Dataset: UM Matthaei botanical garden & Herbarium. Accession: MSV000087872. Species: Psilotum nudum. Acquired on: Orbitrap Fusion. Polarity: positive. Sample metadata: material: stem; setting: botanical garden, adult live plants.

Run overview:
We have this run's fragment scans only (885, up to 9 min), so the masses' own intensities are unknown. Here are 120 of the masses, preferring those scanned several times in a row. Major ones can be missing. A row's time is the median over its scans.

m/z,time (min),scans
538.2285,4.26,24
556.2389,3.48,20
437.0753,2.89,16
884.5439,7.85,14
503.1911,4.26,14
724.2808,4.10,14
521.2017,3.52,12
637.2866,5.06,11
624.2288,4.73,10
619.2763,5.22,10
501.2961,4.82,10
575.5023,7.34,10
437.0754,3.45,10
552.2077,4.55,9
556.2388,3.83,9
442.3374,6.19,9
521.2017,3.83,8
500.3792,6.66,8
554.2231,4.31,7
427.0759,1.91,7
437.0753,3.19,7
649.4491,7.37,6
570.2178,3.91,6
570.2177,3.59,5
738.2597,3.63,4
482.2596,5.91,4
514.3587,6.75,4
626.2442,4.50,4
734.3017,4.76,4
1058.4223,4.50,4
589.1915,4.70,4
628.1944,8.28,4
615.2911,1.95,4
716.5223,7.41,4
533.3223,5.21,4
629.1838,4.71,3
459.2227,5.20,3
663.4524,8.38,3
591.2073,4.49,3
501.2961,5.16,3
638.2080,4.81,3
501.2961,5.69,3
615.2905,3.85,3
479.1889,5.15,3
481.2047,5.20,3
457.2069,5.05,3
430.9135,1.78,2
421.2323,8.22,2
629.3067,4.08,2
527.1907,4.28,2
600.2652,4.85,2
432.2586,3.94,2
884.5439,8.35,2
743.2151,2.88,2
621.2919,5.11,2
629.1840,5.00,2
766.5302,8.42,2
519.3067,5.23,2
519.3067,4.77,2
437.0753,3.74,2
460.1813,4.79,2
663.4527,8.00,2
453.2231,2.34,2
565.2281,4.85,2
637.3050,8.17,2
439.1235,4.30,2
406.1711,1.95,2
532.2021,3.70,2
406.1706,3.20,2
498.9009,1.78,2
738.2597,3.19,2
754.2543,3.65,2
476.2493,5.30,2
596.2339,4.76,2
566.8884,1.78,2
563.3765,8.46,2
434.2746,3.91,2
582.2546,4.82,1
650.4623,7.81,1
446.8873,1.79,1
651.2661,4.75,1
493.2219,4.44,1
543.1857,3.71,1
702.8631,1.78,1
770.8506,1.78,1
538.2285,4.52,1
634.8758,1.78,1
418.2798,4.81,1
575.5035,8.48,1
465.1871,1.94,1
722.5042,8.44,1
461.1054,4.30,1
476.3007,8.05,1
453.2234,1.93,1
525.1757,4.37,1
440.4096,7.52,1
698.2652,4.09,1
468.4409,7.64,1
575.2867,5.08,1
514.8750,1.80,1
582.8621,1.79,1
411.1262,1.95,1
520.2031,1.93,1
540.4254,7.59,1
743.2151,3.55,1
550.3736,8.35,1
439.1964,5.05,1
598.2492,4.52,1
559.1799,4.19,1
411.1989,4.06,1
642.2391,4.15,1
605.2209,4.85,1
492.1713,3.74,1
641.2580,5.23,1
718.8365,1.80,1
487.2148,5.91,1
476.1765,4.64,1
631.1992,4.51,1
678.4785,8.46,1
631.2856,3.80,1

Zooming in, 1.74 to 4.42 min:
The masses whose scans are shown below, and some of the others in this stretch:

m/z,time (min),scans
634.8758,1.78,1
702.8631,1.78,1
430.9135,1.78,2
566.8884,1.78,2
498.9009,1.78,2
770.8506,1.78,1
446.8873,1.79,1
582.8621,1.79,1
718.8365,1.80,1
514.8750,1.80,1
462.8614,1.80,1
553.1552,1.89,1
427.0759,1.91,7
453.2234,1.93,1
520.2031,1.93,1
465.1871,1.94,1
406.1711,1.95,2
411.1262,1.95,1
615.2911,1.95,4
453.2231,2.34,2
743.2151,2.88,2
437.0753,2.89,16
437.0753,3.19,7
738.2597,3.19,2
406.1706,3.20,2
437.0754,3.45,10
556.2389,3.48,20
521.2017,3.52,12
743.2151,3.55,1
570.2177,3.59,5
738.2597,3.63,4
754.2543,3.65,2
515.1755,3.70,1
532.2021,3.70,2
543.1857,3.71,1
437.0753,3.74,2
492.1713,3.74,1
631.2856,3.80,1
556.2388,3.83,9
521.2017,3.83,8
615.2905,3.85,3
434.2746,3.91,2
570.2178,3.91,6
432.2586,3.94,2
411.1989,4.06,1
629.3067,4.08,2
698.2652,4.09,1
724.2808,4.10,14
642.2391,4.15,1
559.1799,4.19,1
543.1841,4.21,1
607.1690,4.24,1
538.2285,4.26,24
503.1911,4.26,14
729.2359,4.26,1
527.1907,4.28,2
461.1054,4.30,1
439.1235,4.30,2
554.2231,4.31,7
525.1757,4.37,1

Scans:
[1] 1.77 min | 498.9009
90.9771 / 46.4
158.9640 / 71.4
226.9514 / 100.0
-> Reads as salt cluster ion.

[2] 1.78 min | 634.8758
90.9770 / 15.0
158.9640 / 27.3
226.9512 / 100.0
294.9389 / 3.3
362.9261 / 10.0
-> Reads as salt cluster ion.

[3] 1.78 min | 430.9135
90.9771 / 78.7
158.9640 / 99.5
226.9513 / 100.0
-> Reads as salt cluster ion.

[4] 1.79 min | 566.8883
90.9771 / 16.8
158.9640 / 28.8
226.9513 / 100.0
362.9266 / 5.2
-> Reads as salt cluster ion.

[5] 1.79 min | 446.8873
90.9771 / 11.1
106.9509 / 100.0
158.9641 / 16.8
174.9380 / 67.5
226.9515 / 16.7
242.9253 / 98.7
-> Reads as inorganic or metal-containing ion.

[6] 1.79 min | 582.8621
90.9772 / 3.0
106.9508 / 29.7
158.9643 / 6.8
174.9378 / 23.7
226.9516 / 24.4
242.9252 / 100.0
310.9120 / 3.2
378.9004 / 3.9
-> Reads as inorganic or metal-containing ion.

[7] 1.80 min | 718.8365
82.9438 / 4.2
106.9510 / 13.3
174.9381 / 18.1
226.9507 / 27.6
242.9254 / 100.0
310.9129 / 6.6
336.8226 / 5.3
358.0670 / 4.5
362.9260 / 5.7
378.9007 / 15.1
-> Likely salt cluster ion: C10H10O20Na10K+.

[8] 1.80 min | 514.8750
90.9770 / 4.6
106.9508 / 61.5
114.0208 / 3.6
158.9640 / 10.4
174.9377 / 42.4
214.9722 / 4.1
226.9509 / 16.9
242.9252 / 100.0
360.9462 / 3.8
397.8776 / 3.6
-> Reads as inorganic or metal-containing ion.

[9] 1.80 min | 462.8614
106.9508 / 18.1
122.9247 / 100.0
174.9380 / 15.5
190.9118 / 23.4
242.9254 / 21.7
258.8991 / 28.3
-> Reads as inorganic or metal-containing ion.

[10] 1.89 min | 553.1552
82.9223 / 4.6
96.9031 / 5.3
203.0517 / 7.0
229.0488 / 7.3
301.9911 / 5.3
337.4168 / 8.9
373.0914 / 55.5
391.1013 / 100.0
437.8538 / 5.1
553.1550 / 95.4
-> Ion formula probably C25H29O14+.
Assigned peaks:
553.1550: C25H29O14+ (precursor)
391.1013: C19H19O9+
373.0914: C19H17O8+
229.0488: C13H9O4+

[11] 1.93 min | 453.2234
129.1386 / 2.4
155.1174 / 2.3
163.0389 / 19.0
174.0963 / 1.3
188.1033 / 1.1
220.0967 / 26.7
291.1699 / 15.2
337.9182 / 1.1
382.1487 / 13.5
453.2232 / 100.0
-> Ion formula probably C22H33N2O8+. This ion alone may not settle the call.
Assigned peaks:
453.2232: C22H33N2O8+ (precursor)
382.1487: C18H24NO8+
291.1699: C16H23N2O3+
220.0967: C12H14NO3+
163.0389: C9H7O3+
155.1174: C8H15N2O+
129.1386: C7H17N2+

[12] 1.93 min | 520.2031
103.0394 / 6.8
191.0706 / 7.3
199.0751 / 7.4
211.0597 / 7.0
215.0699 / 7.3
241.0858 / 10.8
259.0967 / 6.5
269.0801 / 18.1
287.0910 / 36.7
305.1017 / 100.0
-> Ion formula probably C22H34NO13+. Much of the strong signal is not assigned to this ion.

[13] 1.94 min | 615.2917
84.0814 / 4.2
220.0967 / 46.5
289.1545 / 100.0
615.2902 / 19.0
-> Tentative formulas, best first: C32H43N2O10+, score 0.10. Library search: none.

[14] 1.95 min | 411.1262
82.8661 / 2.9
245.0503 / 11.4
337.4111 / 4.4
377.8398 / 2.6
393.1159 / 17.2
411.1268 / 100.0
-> Ion formula probably C17H24NaO10+.
Assigned peaks:
411.1268: C17H24NaO10+ (precursor)
393.1159: C17H22NaO9+
245.0503: C6H13O10+

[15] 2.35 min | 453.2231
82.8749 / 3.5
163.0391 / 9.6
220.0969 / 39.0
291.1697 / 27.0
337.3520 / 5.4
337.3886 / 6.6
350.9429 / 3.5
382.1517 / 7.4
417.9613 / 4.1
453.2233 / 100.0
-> Mass differences fit C6H10O5 to 291.1697. Tentative formulas, best first: C22H33N2O8+, score 0.22. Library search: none.

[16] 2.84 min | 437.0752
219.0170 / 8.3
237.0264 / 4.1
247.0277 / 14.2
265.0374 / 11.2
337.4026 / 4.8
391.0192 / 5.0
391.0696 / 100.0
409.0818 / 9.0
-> Reads as metal adduct ion.

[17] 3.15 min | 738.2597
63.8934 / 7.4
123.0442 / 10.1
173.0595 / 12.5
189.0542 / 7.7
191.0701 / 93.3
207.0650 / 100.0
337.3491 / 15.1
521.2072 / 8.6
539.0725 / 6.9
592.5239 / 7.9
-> Ion formula probably C34H44NO17+.
Assigned peaks:
207.0650: C11H11O4+
191.0701: C11H11O3+
189.0542: C11H9O3+
173.0595: C11H9O2+
123.0442: C7H7O2+

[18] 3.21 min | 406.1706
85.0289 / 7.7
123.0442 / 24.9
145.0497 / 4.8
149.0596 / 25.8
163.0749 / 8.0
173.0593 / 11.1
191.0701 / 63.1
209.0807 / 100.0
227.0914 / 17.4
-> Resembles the [M+NH4]+ spectrum of Benzenepentanoic acid, beta-(hexopyranosyloxy)- (O=C(O)CC(CCc1ccccc1)OC1OC(CO)C(O)C(O)C1O, m/z 374.1809); the precursor differs by +O2. So [M+NH4]+ of C17H24O10. Likely change: two more oxygens. The scaffold is a hypothesis.
Assigned peaks:
227.0914: C11H15O5+
209.0807: C11H13O4+
191.0701: C11H11O3+
173.0593: C11H9O2+
163.0749: C10H11O2+
149.0596: C9H9O2+
123.0442: C7H7O2+
85.0289: C4H5O2+

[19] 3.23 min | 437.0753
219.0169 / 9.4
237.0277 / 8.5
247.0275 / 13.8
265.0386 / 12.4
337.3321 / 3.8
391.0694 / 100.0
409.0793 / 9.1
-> Reads as metal adduct ion.

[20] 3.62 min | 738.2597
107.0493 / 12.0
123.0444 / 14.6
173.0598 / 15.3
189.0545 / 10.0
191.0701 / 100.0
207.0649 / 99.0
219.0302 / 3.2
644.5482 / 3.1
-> Ion formula probably C34H44NO17+.
Assigned peaks:
207.0649: C11H11O4+
191.0701: C11H11O3+
189.0545: C11H9O3+
173.0598: C11H9O2+
123.0444: C7H7O2+
107.0493: C7H7O+

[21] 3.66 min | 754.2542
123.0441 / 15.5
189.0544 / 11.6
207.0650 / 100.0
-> Ion formula probably C34H44NO18+.
Assigned peaks:
207.0650: C11H11O4+
189.0544: C11H9O3+
123.0441: C7H7O2+

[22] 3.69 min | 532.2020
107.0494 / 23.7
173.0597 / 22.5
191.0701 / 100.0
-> Ion formula probably C21H35NNaO13+. This ion alone may not settle the call.
Assigned peaks:
191.0701: C11H11O3+
173.0597: C11H9O2+
107.0494: C7H7O+

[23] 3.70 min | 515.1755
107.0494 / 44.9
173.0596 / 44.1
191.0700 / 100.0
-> Ion formula probably C23H31O13+.
Assigned peaks:
191.0700: C11H11O3+
173.0596: C11H9O2+
107.0494: C7H7O+

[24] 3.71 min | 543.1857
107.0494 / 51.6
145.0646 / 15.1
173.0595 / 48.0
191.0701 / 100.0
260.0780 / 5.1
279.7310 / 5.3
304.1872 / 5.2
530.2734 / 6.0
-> Formula C28H30O11 ([M+H]+), rings plus double bonds: 14. No structure assigned.
Assigned peaks:
191.0701: C11H11O3+
173.0595: C11H9O2+
145.0646: C10H9O+
107.0494: C7H7O+

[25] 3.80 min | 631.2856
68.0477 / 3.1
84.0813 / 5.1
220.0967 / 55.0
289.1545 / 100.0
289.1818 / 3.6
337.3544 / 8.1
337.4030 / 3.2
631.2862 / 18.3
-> Fragments with one fitting formula: 84.0813 C5H10N+. Tentative formulas, best first: C32H43N2O11+, score 0.10. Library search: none.

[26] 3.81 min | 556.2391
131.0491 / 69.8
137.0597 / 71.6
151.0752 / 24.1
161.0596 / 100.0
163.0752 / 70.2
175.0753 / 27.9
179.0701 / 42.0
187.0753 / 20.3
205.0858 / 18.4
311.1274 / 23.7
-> Tentatively COc1cc(C(OC2OC(CO)C(O)C(O)C2O)C(CO)Oc2ccc(C=CCO)cc2OC)ccc1O or a related isomer (C26H34O12, [M+NH4]+).
Assigned peaks:
205.0858: C12H13O3+
187.0753: C12H11O2+
179.0701: C10H11O3+
175.0753: C11H11O2+
163.0752: C10H11O2+
161.0596: C10H9O2+
151.0752: C9H11O2+
137.0597: C8H9O2+
131.0491: C9H7O+

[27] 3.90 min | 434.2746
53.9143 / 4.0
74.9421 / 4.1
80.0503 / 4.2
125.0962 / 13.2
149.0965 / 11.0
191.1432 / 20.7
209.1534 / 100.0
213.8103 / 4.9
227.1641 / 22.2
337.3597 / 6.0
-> Likely formula C21H36O8 ([M+NH4]+, ion C21H40NO8+).
Assigned peaks:
227.1641: C13H23O3+
209.1534: C13H21O2+
191.1432: C13H19O+
149.0965: C10H13O+
125.0962: C8H13O+

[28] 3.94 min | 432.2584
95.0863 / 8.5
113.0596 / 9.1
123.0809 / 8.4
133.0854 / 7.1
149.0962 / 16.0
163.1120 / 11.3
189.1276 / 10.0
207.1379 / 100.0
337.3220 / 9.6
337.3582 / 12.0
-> Likely formula C21H34O8 ([M+NH4]+, ion C21H38NO8+). This scan alone may not settle the call.
Assigned peaks:
207.1379: C13H19O2+
189.1276: C13H17O+
163.1120: C11H15O+
149.0962: C10H13O+
133.0854: C6H13O3+
123.0809: C8H11O+
113.0596: C6H9O2+
95.0863: C7H11+

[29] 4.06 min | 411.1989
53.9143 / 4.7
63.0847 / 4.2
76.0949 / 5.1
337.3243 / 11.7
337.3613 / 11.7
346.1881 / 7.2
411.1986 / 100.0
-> The ion is C19H32NaO8+. This scan alone may not settle the call.

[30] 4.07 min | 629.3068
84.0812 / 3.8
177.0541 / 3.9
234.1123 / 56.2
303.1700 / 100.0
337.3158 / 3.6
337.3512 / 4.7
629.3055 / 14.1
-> Tentative formulas, best first: C33H45N2O10+, score 0.11. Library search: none.

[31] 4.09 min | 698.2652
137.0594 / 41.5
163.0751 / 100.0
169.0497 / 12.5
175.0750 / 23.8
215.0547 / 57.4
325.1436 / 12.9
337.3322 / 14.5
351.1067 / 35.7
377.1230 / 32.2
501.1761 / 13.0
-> Ion formula probably C32H44NO16+.
Assigned peaks:
501.1761: C26H29O10+
377.1230: C19H21O8+
351.1067: C17H19O8+
325.1436: C20H21O4+
215.0547: C9H11O6+
175.0750: C11H11O2+
169.0497: C8H9O4+
163.0751: C10H11O2+
137.0594: C8H9O2+

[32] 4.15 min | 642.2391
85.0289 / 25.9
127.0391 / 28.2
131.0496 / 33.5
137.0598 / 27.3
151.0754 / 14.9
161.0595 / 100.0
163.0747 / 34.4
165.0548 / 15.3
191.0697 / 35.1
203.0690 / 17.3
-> Likely formula C29H36O15 ([M+NH4]+, ion C29H40NO15+).
Assigned peaks:
191.0697: C11H11O3+
165.0548: C9H9O3+
163.0747: C10H11O2+
161.0595: C10H9O2+
151.0754: C9H11O2+
137.0598: C8H9O2+
131.0496: C9H7O+
127.0391: C6H7O3+
85.0289: C4H5O2+

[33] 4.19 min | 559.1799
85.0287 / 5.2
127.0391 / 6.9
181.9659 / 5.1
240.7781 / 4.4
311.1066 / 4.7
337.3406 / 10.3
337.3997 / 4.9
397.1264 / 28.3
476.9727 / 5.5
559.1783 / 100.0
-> The ion is C26H32NaO12+. This scan alone may not settle the call.

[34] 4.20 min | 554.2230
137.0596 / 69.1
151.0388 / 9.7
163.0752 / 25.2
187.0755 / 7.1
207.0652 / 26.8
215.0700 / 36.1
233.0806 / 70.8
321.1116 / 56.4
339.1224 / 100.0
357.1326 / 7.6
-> Likely formula C26H32O12 ([M+NH4]+, ion C26H36NO12+).
Assigned peaks:
357.1326: C20H21O6+
233.0806: C13H13O4+
215.0700: C13H11O3+
207.0652: C11H11O4+
187.0755: C12H11O2+
163.0752: C10H11O2+
151.0388: C8H7O3+
137.0596: C8H9O2+

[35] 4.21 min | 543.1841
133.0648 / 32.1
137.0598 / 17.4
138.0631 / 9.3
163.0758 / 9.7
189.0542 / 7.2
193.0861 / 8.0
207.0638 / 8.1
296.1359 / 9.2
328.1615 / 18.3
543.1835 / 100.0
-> The ion is C26H32NaO11+.
Assigned peaks:
543.1835: C26H32NaO11+ (precursor)
207.0638: C9H12NaO4+
193.0861: C11H13O3+
189.0542: C11H9O3+
163.0758: C10H11O2+
137.0598: C8H9O2+
133.0648: C9H9O+

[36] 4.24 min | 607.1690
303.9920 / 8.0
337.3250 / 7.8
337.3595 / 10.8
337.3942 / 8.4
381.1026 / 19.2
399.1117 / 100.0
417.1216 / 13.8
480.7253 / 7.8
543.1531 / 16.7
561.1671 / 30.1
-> Ion formula probably C28H31O15+. This scan alone may not settle the call.
Assigned peaks:
543.1531: C27H27O12+
399.1117: C14H23O13+
381.1026: C14H21O12+

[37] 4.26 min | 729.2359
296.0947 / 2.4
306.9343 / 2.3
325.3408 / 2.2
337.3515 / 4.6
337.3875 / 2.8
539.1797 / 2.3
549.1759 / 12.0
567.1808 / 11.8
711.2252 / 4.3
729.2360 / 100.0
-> The ion is C34H42NaO16+. This ion alone may not settle the call.

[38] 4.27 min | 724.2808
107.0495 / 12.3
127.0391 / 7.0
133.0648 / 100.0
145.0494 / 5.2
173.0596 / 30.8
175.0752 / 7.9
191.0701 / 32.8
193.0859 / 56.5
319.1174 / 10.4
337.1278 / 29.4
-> Likely formula C34H42O16 ([M+NH4]+, ion C34H46NO16+).
Assigned peaks:
337.1278: C17H21O7+
319.1174: C17H19O6+
193.0859: C11H13O3+
191.0701: C11H11O3+
175.0752: C11H11O2+
173.0596: C11H9O2+
145.0494: C6H9O4+
133.0648: C9H9O+
127.0391: C6H7O3+
107.0495: C7H7O+

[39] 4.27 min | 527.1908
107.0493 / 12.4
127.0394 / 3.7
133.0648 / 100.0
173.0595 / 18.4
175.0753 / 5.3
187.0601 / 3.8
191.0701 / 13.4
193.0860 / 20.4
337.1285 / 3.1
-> Ion formula probably C26H32NaO10+. This ion alone may not settle the call.
Assigned peaks:
193.0860: C11H13O3+
191.0701: C11H11O3+
175.0753: C11H11O2+
173.0595: C11H9O2+
133.0648: C9H9O+
107.0493: C7H7O+

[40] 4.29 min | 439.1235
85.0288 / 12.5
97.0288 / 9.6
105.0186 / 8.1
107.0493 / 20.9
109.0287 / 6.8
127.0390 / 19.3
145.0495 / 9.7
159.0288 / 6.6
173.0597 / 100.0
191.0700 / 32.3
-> The ion is C20H23O11+.
Assigned peaks:
191.0700: C11H11O3+
173.0597: C11H9O2+
159.0288: C6H7O5+
145.0495: C6H9O4+
127.0390: C6H7O3+
109.0287: C6H5O2+
107.0493: C7H7O+
105.0186: C3H5O4+
97.0288: C5H5O2+
85.0288: C4H5O2+

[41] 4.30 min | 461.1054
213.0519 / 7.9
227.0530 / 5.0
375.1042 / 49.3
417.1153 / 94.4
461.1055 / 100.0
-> Likely formula C20H22O11 ([M+Na]+, ion C20H22NaO11+).
Assigned peaks:
461.1055: C20H22NaO11+ (precursor)
417.1153: C19H22NaO9+
375.1042: C17H20NaO8+
227.0530: C8H12NaO6+
213.0519: C11H10NaO3+

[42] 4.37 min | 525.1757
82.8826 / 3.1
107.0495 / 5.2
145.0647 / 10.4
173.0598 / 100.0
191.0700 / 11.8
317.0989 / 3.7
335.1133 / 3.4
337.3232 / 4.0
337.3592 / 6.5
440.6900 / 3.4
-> The ion is C26H30NaO10+. This ion alone may not settle the call.
Assigned peaks:
191.0700: C11H11O3+
173.0598: C11H9O2+
145.0647: C10H9O+
107.0495: C7H7O+

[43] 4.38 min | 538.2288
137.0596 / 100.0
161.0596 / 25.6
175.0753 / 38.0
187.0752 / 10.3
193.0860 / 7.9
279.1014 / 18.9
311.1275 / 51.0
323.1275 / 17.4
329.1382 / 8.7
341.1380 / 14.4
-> Putatively Dehydrodiconiferyl alcohol 4-O-beta-D-glucopyranoside (C26H32O11, [M+NH4]+): COc1cc(C2Oc3c(OC)cc(C=CCO)cc3C2CO)ccc1OC1OC(CO)C(O)C(O)C1O Stereochemistry is not determined.
Assigned peaks:
341.1380: C20H21O5+
329.1382: C19H21O5+
311.1275: C19H19O4+
279.1014: C18H15O3+
193.0860: C11H13O3+
187.0752: C12H11O2+
175.0753: C11H11O2+
161.0596: C10H9O2+
137.0596: C8H9O2+

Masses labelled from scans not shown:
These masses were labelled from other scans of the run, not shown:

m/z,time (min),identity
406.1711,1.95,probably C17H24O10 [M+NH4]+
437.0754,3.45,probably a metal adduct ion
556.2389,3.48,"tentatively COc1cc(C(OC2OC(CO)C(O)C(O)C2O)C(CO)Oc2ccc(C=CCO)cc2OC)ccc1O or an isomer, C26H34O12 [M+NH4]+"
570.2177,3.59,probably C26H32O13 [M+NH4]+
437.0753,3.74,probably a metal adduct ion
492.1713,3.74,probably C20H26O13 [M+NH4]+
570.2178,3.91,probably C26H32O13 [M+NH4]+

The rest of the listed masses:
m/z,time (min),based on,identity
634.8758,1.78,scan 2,probably a salt cluster ion
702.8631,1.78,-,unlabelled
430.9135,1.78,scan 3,probably a salt cluster ion
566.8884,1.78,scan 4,probably a salt cluster ion
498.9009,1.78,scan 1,probably a salt cluster ion
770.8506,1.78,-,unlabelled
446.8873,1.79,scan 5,probably an inorganic or metal-containing ion
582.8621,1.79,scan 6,probably an inorganic or metal-containing ion
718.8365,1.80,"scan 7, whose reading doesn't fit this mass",unlabelled
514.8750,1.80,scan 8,probably an inorganic or metal-containing ion
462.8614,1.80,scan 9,probably an inorganic or metal-containing ion
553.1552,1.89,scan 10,tentatively C25H29O14+
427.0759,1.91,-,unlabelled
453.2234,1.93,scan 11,tentatively C22H33N2O8+
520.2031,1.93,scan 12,tentatively C22H34NO13+ (the spectrum may be mixed)
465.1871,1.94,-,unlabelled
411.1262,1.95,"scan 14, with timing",probably [M+Na]+ of the molecule that gives 406.1711 (C17H24O10)
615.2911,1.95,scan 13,unlabelled
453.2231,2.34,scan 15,unlabelled
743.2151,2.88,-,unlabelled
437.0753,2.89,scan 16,probably a metal adduct ion
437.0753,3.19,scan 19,probably a metal adduct ion
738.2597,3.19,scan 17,tentatively C34H44NO17+
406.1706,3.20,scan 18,probably C17H24O10 [M+NH4]+
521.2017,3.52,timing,probably [M+H-H2O]+ of the molecule that gives 556.2389 (C26H34O12)
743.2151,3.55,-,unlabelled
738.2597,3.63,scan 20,tentatively C34H44NO17+
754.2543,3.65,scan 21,tentatively C34H44NO18+
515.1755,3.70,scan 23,tentatively C23H31O13+
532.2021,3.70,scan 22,tentatively C21H35NNaO13+
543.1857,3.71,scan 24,probably C28H30O11 [M+H]+
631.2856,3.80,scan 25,unlabelled
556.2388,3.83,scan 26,"tentatively COc1cc(C(OC2OC(CO)C(O)C(O)C2O)C(CO)Oc2ccc(C=CCO)cc2OC)ccc1O or an isomer, C26H34O12 [M+NH4]+"
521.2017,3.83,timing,probably [M+H-H2O]+ of the molecule that gives 556.2388 (C26H34O12)
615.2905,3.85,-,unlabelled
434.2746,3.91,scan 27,probably C21H36O8 [M+NH4]+
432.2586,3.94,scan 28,probably C21H34O8 [M+NH4]+
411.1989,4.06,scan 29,probably C19H32NaO8+
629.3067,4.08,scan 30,unlabelled
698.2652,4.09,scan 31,tentatively C32H44NO16+
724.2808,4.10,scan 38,probably C34H42O16 [M+NH4]+
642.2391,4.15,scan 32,probably C29H36O15 [M+NH4]+
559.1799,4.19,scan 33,probably C26H32NaO12+
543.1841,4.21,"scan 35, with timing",probably [M+Na]+ of the molecule that gives 538.2285 (C26H32O11)
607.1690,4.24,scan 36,tentatively C28H31O15+
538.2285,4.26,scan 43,"putatively Dehydrodiconiferyl alcohol 4-O-beta-D-glucopyranoside or an isomer, C26H32O11 [M+NH4]+"
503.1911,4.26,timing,probably [M+H-H2O]+ of the molecule that gives 538.2285 (C26H32O11)
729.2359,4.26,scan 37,probably C34H42NaO16+
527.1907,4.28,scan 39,tentatively C26H32NaO10+
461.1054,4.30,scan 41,probably C20H22O11 [M+Na]+
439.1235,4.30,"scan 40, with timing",probably [M+H]+ of the molecule that gives 461.1054 (C20H22O11)
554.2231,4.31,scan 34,probably C26H32O12 [M+NH4]+
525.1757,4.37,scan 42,probably C26H30NaO10+

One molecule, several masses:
- At 1.95 min, 2 masses probably come from one molecule, C17H24O10: 406.1711 [M+NH4]+ and 411.1262 [M+Na]+.
- At 3.48 min, 2 masses probably come from one molecule, tentatively COc1cc(C(OC2OC(CO)C(O)C(O)C2O)C(CO)Oc2ccc(C=CCO)cc2OC)ccc1O or an isomer (C26H34O12): 556.2389 [M+NH4]+ and 521.2017 [M+H-H2O]+.
- At 3.83 min, 2 masses probably come from one molecule, tentatively COc1cc(C(OC2OC(CO)C(O)C(O)C2O)C(CO)Oc2ccc(C=CCO)cc2OC)ccc1O or an isomer (C26H34O12): 556.2388 [M+NH4]+ and 521.2017 [M+H-H2O]+.
- At 4.26 min, 3 masses probably come from one molecule, putatively Dehydrodiconiferyl alcohol 4-O-beta-D-glucopyranoside or an isomer (C26H32O11): 538.2285 [M+NH4]+, 543.1841 [M+Na]+ and 503.1911 [M+H-H2O]+.
- At 4.30 min, 2 masses probably come from one molecule, C20H22O11: 461.1054 [M+Na]+ and 439.1235 [M+H]+.